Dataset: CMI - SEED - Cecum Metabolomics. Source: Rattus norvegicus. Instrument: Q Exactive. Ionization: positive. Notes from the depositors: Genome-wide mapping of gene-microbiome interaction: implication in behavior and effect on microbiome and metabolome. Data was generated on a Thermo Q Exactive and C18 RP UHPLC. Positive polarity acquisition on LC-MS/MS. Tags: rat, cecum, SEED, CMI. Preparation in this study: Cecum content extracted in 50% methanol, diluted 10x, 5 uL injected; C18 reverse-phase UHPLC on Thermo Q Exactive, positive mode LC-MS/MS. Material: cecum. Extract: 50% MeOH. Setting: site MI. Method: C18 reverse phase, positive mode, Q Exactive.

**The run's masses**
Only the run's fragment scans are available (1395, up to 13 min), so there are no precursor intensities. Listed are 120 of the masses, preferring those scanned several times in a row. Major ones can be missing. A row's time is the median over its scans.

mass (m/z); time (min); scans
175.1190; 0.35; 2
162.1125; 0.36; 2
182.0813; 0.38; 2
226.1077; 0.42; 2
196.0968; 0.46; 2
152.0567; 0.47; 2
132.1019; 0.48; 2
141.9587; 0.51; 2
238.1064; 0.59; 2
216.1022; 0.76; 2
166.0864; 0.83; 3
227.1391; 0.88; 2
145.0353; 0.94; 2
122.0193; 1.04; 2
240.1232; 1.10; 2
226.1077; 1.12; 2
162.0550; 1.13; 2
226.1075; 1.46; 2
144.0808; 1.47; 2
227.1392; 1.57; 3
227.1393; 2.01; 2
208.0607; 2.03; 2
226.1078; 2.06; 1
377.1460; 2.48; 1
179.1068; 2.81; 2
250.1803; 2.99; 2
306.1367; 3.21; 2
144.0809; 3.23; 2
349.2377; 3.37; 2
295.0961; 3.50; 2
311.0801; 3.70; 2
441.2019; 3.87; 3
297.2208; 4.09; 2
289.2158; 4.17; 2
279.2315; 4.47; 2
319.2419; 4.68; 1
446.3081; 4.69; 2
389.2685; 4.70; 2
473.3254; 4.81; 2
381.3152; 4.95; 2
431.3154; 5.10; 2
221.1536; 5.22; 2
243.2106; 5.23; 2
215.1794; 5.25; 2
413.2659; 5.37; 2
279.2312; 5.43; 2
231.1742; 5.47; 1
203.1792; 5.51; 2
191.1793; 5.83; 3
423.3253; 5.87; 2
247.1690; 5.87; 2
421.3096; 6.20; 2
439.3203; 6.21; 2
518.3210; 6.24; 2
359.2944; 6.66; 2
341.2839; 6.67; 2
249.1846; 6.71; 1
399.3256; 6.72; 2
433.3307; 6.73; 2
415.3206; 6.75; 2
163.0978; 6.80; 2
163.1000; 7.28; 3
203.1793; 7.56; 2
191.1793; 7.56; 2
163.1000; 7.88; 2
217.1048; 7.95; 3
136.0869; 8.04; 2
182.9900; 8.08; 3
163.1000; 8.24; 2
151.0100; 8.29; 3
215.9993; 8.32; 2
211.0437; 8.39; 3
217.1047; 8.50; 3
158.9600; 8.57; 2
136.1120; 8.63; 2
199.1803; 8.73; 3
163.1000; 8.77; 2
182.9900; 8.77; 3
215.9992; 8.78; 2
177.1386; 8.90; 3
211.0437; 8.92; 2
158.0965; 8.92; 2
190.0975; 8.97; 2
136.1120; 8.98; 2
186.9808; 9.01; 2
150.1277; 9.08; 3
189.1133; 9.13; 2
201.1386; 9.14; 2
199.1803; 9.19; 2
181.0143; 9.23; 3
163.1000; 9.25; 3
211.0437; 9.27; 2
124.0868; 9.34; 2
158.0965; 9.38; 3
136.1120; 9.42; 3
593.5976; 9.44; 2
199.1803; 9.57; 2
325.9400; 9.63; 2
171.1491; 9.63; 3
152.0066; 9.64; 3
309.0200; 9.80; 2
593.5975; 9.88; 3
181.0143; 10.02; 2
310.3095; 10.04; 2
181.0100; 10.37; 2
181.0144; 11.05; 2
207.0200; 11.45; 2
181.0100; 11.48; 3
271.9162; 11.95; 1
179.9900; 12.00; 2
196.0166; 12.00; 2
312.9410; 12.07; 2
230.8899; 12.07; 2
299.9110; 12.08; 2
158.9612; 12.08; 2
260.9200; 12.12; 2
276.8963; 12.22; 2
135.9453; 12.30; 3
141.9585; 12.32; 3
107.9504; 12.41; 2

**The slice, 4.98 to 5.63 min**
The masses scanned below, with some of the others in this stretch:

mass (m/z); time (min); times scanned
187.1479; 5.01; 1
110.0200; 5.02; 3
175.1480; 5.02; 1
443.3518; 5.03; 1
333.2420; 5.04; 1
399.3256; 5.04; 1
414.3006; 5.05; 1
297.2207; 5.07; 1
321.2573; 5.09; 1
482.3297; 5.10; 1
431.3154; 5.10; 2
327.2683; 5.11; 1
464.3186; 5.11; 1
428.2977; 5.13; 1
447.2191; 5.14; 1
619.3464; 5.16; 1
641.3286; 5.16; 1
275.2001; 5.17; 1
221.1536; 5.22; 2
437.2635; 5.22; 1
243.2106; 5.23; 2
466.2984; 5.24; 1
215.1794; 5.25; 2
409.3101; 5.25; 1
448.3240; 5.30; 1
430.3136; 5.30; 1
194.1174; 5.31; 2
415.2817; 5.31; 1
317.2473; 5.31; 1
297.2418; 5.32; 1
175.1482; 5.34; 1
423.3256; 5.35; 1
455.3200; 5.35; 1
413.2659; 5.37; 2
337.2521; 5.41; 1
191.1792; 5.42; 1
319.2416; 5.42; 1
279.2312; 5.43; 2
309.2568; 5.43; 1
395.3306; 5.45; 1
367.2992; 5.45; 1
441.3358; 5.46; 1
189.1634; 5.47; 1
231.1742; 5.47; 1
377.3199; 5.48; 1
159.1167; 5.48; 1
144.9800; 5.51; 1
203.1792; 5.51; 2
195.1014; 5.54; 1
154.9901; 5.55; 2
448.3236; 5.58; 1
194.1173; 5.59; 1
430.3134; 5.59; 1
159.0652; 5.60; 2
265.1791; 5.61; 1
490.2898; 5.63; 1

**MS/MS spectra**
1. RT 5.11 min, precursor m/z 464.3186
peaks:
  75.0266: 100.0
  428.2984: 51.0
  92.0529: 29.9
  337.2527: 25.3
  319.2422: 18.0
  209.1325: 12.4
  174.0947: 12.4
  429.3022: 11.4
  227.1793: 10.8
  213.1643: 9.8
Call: Tentatively CSCCNC(=O)CCC(C)C1CCC2C3C(O)CC4CC(O)CCC4(C)C3CC(O)C12C (C27H47NO4S, [M+H-H2O]+). Confidence 0.57.
Peak assignments: 428.2984 = C27H42NOS+ (2 H2O lost) | 337.2527 = C24H33O+ | 319.2422 = C24H31+ | 227.1793 = C17H23+ | 213.1643 = C16H21+ | 209.1325 = C16H17+ | 174.0947 = C8H16NOS+ | 92.0529 = C3H10NS+ | 75.0266 = C3H7S+
Candidates for C27H47NO4S [M+H-H2O]+, with the chance of each: CSCCNC(=O)CCC(C)C1CCC2C3C(O)CC4CC(O)CCC4(C)C3CC(O)C12C 0.57 | CSCCNC(=O)CCC(C)C1CCC2C3C(O)C(O)C4CC(O)CCC4(C)C3CCC12C 0.09 | none of these 0.34

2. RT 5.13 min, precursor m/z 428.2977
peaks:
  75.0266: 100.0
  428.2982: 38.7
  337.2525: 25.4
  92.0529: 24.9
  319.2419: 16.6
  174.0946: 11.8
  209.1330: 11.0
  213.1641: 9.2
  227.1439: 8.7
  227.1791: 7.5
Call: Best ion formula, uncertain: C27H42NOS+. Confidence 0.51.
Peak assignments: 428.2982 = precursor | 337.2525 = C24H33O+ (C3H9NS lost) | 319.2419 = C24H31+ | 227.1791 = C17H23+ | 227.1439 = C16H19O+ | 213.1641 = C16H21+ | 209.1330 = C16H17+ | 174.0946 = C8H16NOS+ | 92.0529 = C3H10NS+ | 75.0266 = C3H7S+
Candidates for C27H45NO3S [M+H-2H2O]+, with the chance of each: CSCCNC(=O)CCC(C)C1CCC2C3C=CC4CC(O)CCC4(C)C3CC(O)C12C (in silico) 0.19 | none of these 0.81

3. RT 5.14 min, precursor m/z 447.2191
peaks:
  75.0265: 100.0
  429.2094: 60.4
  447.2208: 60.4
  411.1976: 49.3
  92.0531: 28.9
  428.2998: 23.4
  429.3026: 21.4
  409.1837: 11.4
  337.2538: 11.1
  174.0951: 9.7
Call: Mass differences fit H2O to 429.2094, 2 H2O to 411.1976. Ranked ion formulas (unconfirmed): C25H35O5S+, score 0.31.

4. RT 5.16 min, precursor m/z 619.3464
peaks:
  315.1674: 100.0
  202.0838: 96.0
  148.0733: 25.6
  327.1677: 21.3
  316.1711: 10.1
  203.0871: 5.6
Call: Likely Stercobilinogen, CCC1C(=O)NC(Cc2[nH]c(Cc3[nH]c(CC4NC(=O)C(C)C4CC)c(C)c3CCC(=O)O)c(CCC(=O)O)c2C)C1C (C33H48N4O6, [M+Na]+). Confidence 0.77.
Peak assignments: 327.1677 = C17H24N2NaO3+ | 202.0838 = C10H13NNaO2+ | 148.0733 = C7H11NNaO+
Candidates for C33H48N4O6 [M+Na]+, with the chance of each: Stercobilinogen, CCC1C(=O)NC(Cc2[nH]c(Cc3[nH]c(CC4NC(=O)C(C)C4CC)c(C)c3CCC(=O)O)c(CCC(=O)O)c2C)C1C 0.77 | none of these 0.23

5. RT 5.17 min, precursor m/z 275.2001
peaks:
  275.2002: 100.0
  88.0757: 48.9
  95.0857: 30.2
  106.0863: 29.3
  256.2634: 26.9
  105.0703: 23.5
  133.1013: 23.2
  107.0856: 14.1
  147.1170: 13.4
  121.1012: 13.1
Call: By mass alone: 147.1170 C11H15+, 133.1013 C10H13+, 121.1012 C9H13+, 107.0856 C8H11+, 105.0703 C8H9+, 95.0857 C7H11+.

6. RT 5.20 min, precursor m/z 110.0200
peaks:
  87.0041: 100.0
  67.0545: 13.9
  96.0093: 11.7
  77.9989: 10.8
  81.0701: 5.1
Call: Not annotated.

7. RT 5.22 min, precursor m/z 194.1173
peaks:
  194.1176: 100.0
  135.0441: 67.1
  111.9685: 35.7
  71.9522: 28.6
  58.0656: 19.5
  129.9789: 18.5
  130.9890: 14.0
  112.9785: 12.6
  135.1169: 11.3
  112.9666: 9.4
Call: C11H16NO2+; most likely C11H16NO2 as [M]+. No structure assigned.

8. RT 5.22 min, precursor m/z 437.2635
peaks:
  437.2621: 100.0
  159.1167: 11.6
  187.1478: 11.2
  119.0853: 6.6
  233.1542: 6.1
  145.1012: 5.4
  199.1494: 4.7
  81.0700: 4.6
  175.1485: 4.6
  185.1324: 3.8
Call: By mass alone: 159.1167 C12H15+, 145.1012 C11H13+, 119.0853 C9H11+, 81.0700 C6H9+.

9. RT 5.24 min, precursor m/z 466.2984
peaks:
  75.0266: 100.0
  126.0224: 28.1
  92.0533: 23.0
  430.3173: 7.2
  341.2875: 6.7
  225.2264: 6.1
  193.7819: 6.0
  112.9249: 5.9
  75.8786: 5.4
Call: Best ion formula, uncertain: C26H44NO4S+. Confidence 0.62.
Peak assignments: 341.2875 = C21H41OS+ | 126.0224 = C2H8NO3S+ | 92.0533 = C3H10NS+ | 75.0266 = C3H7S+

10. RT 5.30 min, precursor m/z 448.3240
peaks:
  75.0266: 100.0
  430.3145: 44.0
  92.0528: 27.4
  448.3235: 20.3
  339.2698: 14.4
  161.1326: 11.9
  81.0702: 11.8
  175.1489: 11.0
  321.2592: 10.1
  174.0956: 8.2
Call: Best ion formula, uncertain: C27H46NO2S+. Confidence 0.58.
Peak assignments: 448.3235 = precursor | 430.3145 = C27H44NOS+ (H2O lost) | 175.1489 = C13H19+ | 174.0956 = C8H16NOS+ | 161.1326 = C12H17+ | 92.0528 = C3H10NS+ | 81.0702 = C6H9+ | 75.0266 = C3H7S+
Candidates for C27H47NO3S [M+H-H2O]+, with the chance of each: CSCCNC(=O)CCC(C)C1CCC2C3C(O)CC4CC(O)CCC4(C)C3CCC12C 0.41 | CSCCNC(=O)CCC(C)C1CCC2C3CCC4CC(O)CCC4(C)C3CC(O)C12C 0.05 | none of these 0.54

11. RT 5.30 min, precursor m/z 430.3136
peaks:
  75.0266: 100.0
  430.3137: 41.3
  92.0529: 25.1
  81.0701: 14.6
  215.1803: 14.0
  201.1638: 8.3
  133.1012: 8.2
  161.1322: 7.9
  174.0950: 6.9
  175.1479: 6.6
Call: C27H44NOS+; most likely C27H47NO3S as [M+H-2H2O]+. No structure assigned. Confidence 0.79.
Peak assignments: 430.3137 = precursor | 215.1803 = C16H23+ | 201.1638 = C15H21+ | 175.1479 = C13H19+ | 174.0950 = C8H16NOS+ | 161.1322 = C12H17+ | 133.1012 = C10H13+ | 92.0529 = C3H10NS+ | 81.0701 = C6H9+ | 75.0266 = C3H7S+
Candidates for C27H47NO3S [M+H-2H2O]+, with the chance of each: CSCCNC(=O)CCC(C)C1CCC2C3C(O)CC4CC(O)CCC4(C)C3CCC12C 0.24 | CSCCNC(=O)CCC(C)C1CCC2C3CC(O)C4CC(O)CCC4(C)C3CCC12C (in silico) 0.11 | CSCCNC(=O)CCC(C)C1CCC2C3CCC4CC(O)CCC4(C)C3CC(O)C12C 0.04 | none of these 0.61

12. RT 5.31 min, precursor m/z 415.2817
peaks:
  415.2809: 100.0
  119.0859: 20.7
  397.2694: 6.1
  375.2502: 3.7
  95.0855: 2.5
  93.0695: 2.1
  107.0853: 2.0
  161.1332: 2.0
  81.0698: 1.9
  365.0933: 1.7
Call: C24H40NaO4+; most likely C24H40O4 as [M+Na]+. No structure assigned. Confidence 0.87.
Peak assignments: 415.2809 = precursor | 375.2502 = C21H36NaO4+ (C3H4 lost) | 161.1332 = C12H17+ | 119.0859 = C9H11+ | 107.0853 = C8H11+ | 95.0855 = C7H11+ | 93.0695 = C7H9+ | 81.0698 = C6H9+
Candidates for C24H40O4 [M+Na]+, with the chance of each: Deoxycholic acid, CC(CCC(=O)O)C1CCC2C3CCC4CC(O)CCC4(C)C3CC(O)C12C 0.18 | Hyodeoxycholic acid, CC(CCC(=O)O)C1CCC2C3CC(O)C4CC(O)CCC4(C)C3CCC12C 0.07 | Isodeoxycholic acid, CC(CCC(=O)O)C1CCC2C3C(O)CC4CCCCC4(C)C3CC(O)C12C 0.06 | CCCCC1(C(O)C=CC2CCC(=O)C2CCCCCCCC(=O)O)CCC1 0.05 | none of these 0.64

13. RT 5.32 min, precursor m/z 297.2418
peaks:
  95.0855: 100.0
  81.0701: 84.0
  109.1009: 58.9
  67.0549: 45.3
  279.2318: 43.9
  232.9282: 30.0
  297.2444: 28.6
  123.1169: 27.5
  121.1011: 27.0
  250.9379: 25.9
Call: A weak lead: FA 18:1;O2, C18H34O4, [M+H-H2O]+. Confidence 0.54.
Peak assignments: 297.2444 = precursor | 279.2318 = C18H31O2+ (H2O lost) | 123.1169 = C9H15+ | 121.1011 = C9H13+ | 109.1009 = C8H13+ | 95.0855 = C7H11+ | 81.0701 = C6H9+ | 67.0549 = C5H7+

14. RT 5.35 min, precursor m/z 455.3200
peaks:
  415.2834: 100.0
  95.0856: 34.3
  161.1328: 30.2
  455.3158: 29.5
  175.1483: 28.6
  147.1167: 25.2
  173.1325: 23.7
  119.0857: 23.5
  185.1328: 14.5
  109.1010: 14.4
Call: By mass alone: 173.1325 C13H17+, 161.1328 C12H17+, 147.1167 C11H15+, 119.0857 C9H11+, 109.1010 C8H13+, 95.0856 C7H11+.

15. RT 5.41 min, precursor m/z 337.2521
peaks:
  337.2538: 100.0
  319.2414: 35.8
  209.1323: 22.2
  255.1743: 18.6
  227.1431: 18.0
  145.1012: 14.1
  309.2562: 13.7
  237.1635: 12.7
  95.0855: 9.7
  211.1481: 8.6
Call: Best ion formula, uncertain: C24H33O+. This scan alone may not settle the call. Confidence 0.88.
Peak assignments: 337.2538 = precursor | 319.2414 = C24H31+ (H2O lost) | 255.1743 = C18H23O+ (C6H10 lost) | 237.1635 = C18H21+ | 227.1431 = C16H19O+ | 211.1481 = C16H19+ | 209.1323 = C16H17+ | 145.1012 = C11H13+ | 95.0855 = C7H11+

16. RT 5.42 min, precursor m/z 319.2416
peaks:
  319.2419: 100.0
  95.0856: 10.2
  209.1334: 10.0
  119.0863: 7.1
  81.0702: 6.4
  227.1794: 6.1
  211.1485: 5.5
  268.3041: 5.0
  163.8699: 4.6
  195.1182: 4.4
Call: Best ion formula, uncertain: C24H31+. This scan alone may not settle the call. Confidence 0.73.
Peak assignments: 319.2419 = precursor | 227.1794 = C17H23+ (C7H8 lost) | 211.1485 = C16H19+ | 209.1334 = C16H17+ | 119.0863 = C9H11+ | 95.0856 = C7H11+ | 81.0702 = C6H9+

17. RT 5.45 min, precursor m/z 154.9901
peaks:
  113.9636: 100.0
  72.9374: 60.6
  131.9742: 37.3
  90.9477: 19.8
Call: Likely inorganic or metal-containing ion. Confidence 0.80.

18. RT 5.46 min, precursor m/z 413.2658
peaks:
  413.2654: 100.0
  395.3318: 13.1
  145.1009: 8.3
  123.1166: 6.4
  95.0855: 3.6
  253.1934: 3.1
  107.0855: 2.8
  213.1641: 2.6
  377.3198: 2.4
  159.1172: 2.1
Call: C24H38NaO4+; most likely C24H38O4 as [M+Na]+. No structure assigned. Confidence 0.81.
Peak assignments: 413.2654 = precursor | 213.1641 = C16H21+ | 159.1172 = C12H15+ | 145.1009 = C11H13+ | 123.1166 = C9H15+ | 107.0855 = C8H11+ | 95.0855 = C7H11+

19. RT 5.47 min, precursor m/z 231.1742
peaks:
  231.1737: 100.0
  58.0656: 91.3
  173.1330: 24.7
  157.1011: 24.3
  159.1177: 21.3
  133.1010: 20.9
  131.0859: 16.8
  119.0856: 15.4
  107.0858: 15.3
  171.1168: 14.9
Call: The ion is C16H23O+. Confidence 0.99.
Peak assignments: 231.1737 = precursor | 173.1330 = C13H17+ (C3H6O lost) | 171.1168 = C13H15+ (C3H8O lost) | 159.1177 = C12H15+ (C4H8O lost) | 157.1011 = C12H13+ (C4H10O lost) | 133.1010 = C10H13+ (C6H10O lost) | 131.0859 = C10H11+ | 119.0856 = C9H11+ | 107.0858 = C8H11+

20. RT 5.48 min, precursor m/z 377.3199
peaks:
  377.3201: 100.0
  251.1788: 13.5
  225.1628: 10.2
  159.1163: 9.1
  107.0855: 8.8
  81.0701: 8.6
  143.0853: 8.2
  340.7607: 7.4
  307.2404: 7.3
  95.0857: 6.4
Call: Tentatively 1alpha-hydroxyvitamin D2, C=C1C(=CC=C2CCCC3(C)C2CCC3C(C)C=CC(C)C(C)C)CC(O)CC1O (C28H44O2, [M+H-2H2O]+). Confidence 0.63.
Peak assignments: 377.3201 = precursor | 251.1788 = C19H23+ | 225.1628 = C17H21+ | 159.1163 = C12H15+ | 143.0853 = C11H11+ | 107.0855 = C8H11+ | 95.0857 = C7H11+ | 81.0701 = C6H9+
Candidates for C28H44O2 [M+H-2H2O]+, with the chance of each: 1alpha-hydroxyvitamin D2, C=C1C(=CC=C2CCCC3(C)C2CCC3C(C)C=CC(C)C(C)C)CC(O)CC1O 0.63 | CC(C)C(C)C=CC(C)C1CCC2C3=CC=C4CC(O)CC(O)C4(C)C3CCC21C 0.04 | none of these 0.33

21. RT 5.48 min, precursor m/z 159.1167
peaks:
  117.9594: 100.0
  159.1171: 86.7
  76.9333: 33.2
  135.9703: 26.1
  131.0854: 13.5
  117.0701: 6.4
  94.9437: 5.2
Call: The ion is C12H15+. Possibly formed in the source. Much of the strong signal is not assigned to this ion.

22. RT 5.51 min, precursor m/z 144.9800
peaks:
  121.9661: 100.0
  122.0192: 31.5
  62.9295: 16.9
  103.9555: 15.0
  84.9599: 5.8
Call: Likely inorganic or metal-containing ion. Confidence 0.80.

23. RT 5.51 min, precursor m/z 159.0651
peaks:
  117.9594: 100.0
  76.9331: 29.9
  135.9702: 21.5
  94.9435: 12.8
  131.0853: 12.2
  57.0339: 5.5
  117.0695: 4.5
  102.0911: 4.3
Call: Likely inorganic or metal-containing ion. Confidence 0.80.

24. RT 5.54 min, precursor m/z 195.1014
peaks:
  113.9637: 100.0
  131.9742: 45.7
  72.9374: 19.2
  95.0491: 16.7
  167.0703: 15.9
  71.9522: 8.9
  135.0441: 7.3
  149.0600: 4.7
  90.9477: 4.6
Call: C11H15O3+; most likely C11H14O3 as [M+H]+. No structure assigned. Much of the strong signal is not assigned to this ion.

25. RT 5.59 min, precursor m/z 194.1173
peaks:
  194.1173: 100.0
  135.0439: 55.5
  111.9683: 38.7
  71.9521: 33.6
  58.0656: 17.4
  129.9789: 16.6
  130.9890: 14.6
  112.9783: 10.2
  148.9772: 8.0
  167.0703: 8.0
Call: C11H16NO2+; most likely C11H16NO2 as [M]+. No structure assigned.

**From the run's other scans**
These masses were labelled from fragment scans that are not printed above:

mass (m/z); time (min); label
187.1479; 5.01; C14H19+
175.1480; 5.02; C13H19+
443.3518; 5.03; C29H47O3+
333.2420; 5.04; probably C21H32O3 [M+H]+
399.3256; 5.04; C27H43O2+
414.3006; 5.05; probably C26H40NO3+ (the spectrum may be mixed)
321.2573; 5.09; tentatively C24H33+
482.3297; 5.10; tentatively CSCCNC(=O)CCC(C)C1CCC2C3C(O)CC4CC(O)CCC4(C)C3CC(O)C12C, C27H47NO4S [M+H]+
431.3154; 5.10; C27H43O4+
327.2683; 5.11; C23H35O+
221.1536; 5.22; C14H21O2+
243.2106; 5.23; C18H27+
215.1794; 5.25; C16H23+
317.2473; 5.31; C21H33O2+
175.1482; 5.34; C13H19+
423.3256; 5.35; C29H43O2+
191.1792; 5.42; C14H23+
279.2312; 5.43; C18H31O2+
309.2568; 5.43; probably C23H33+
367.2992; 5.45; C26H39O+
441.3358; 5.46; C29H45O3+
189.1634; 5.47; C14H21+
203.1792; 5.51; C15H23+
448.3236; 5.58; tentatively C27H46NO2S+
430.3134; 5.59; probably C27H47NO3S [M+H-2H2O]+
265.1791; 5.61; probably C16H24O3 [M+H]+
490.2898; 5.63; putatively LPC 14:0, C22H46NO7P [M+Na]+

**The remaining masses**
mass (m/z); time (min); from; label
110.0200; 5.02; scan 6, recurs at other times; unknown (perhaps background, or a peak's tail)
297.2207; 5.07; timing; probably [M+H-2H2O]+ of the molecule that gives 333.2420 (C21H32O3)
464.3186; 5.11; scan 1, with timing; probably [M+H-H2O]+ of the molecule that gives 482.3297 (C27H47NO4S)
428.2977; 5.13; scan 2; tentatively C27H42NOS+
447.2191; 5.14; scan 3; unknown
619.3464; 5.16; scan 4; likely Stercobilinogen, C33H48N4O6 [M+Na]+
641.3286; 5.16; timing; probably [M+2Na-H]+ of the molecule that gives 619.3464 (likely Stercobilinogen)
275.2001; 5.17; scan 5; unknown
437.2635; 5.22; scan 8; unknown
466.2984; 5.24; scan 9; tentatively C26H44NO4S+
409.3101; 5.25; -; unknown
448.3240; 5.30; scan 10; tentatively C27H46NO2S+
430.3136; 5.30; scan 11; probably C27H47NO3S [M+H-2H2O]+
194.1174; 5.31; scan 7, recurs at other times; probably C11H16NO2 [M]+ (perhaps background, or a peak's tail)
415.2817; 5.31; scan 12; probably C24H40O4 [M+Na]+
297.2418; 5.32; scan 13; tentatively FA 18:1;O2, C18H34O4 [M+H-H2O]+
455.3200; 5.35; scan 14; unknown
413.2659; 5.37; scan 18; probably C24H38O4 [M+Na]+
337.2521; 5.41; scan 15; tentatively C24H33O+
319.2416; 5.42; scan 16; tentatively C24H31+
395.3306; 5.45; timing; probably [M+H-H2O]+ of the molecule that gives 377.3199 (tentatively 1alpha-hydroxyvitamin D2)
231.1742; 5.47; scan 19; C16H23O+
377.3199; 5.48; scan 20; tentatively 1alpha-hydroxyvitamin D2, C28H44O2 [M+H-2H2O]+
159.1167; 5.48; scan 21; probably C12H15+ (the spectrum may be mixed)
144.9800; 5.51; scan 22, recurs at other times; probably an inorganic or metal-containing ion (perhaps background, or a peak's tail)
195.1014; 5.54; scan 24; probably C11H14O3 [M+H]+ (the spectrum may be mixed)
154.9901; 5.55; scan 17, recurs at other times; probably an inorganic or metal-containing ion (perhaps background, or a peak's tail)
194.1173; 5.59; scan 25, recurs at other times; probably C11H16NO2 [M]+ (perhaps background, or a peak's tail)
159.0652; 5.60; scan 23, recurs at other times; probably an inorganic or metal-containing ion (perhaps background, or a peak's tail)

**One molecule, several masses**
- At 5.04 min, 2 masses probably come from one molecule, C21H32O3: 333.2420 [M+H]+ and 297.2207 [M+H-2H2O]+.
- At 5.10 min, 2 masses probably come from one molecule, tentatively CSCCNC(=O)CCC(C)C1CCC2C3C(O)CC4CC(O)CCC4(C)C3CC(O)C12C (C27H47NO4S): 482.3297 [M+H]+ and 464.3186 [M+H-H2O]+.
- At 5.16 min, 2 masses probably come from one molecule, likely Stercobilinogen (C33H48N4O6): 619.3464 [M+Na]+ and 641.3286 [M+2Na-H]+.
- At 5.48 min, 2 masses probably come from one molecule, tentatively 1alpha-hydroxyvitamin D2 (C28H44O2): 377.3199 [M+H-2H2O]+ and 395.3306 [M+H-H2O]+.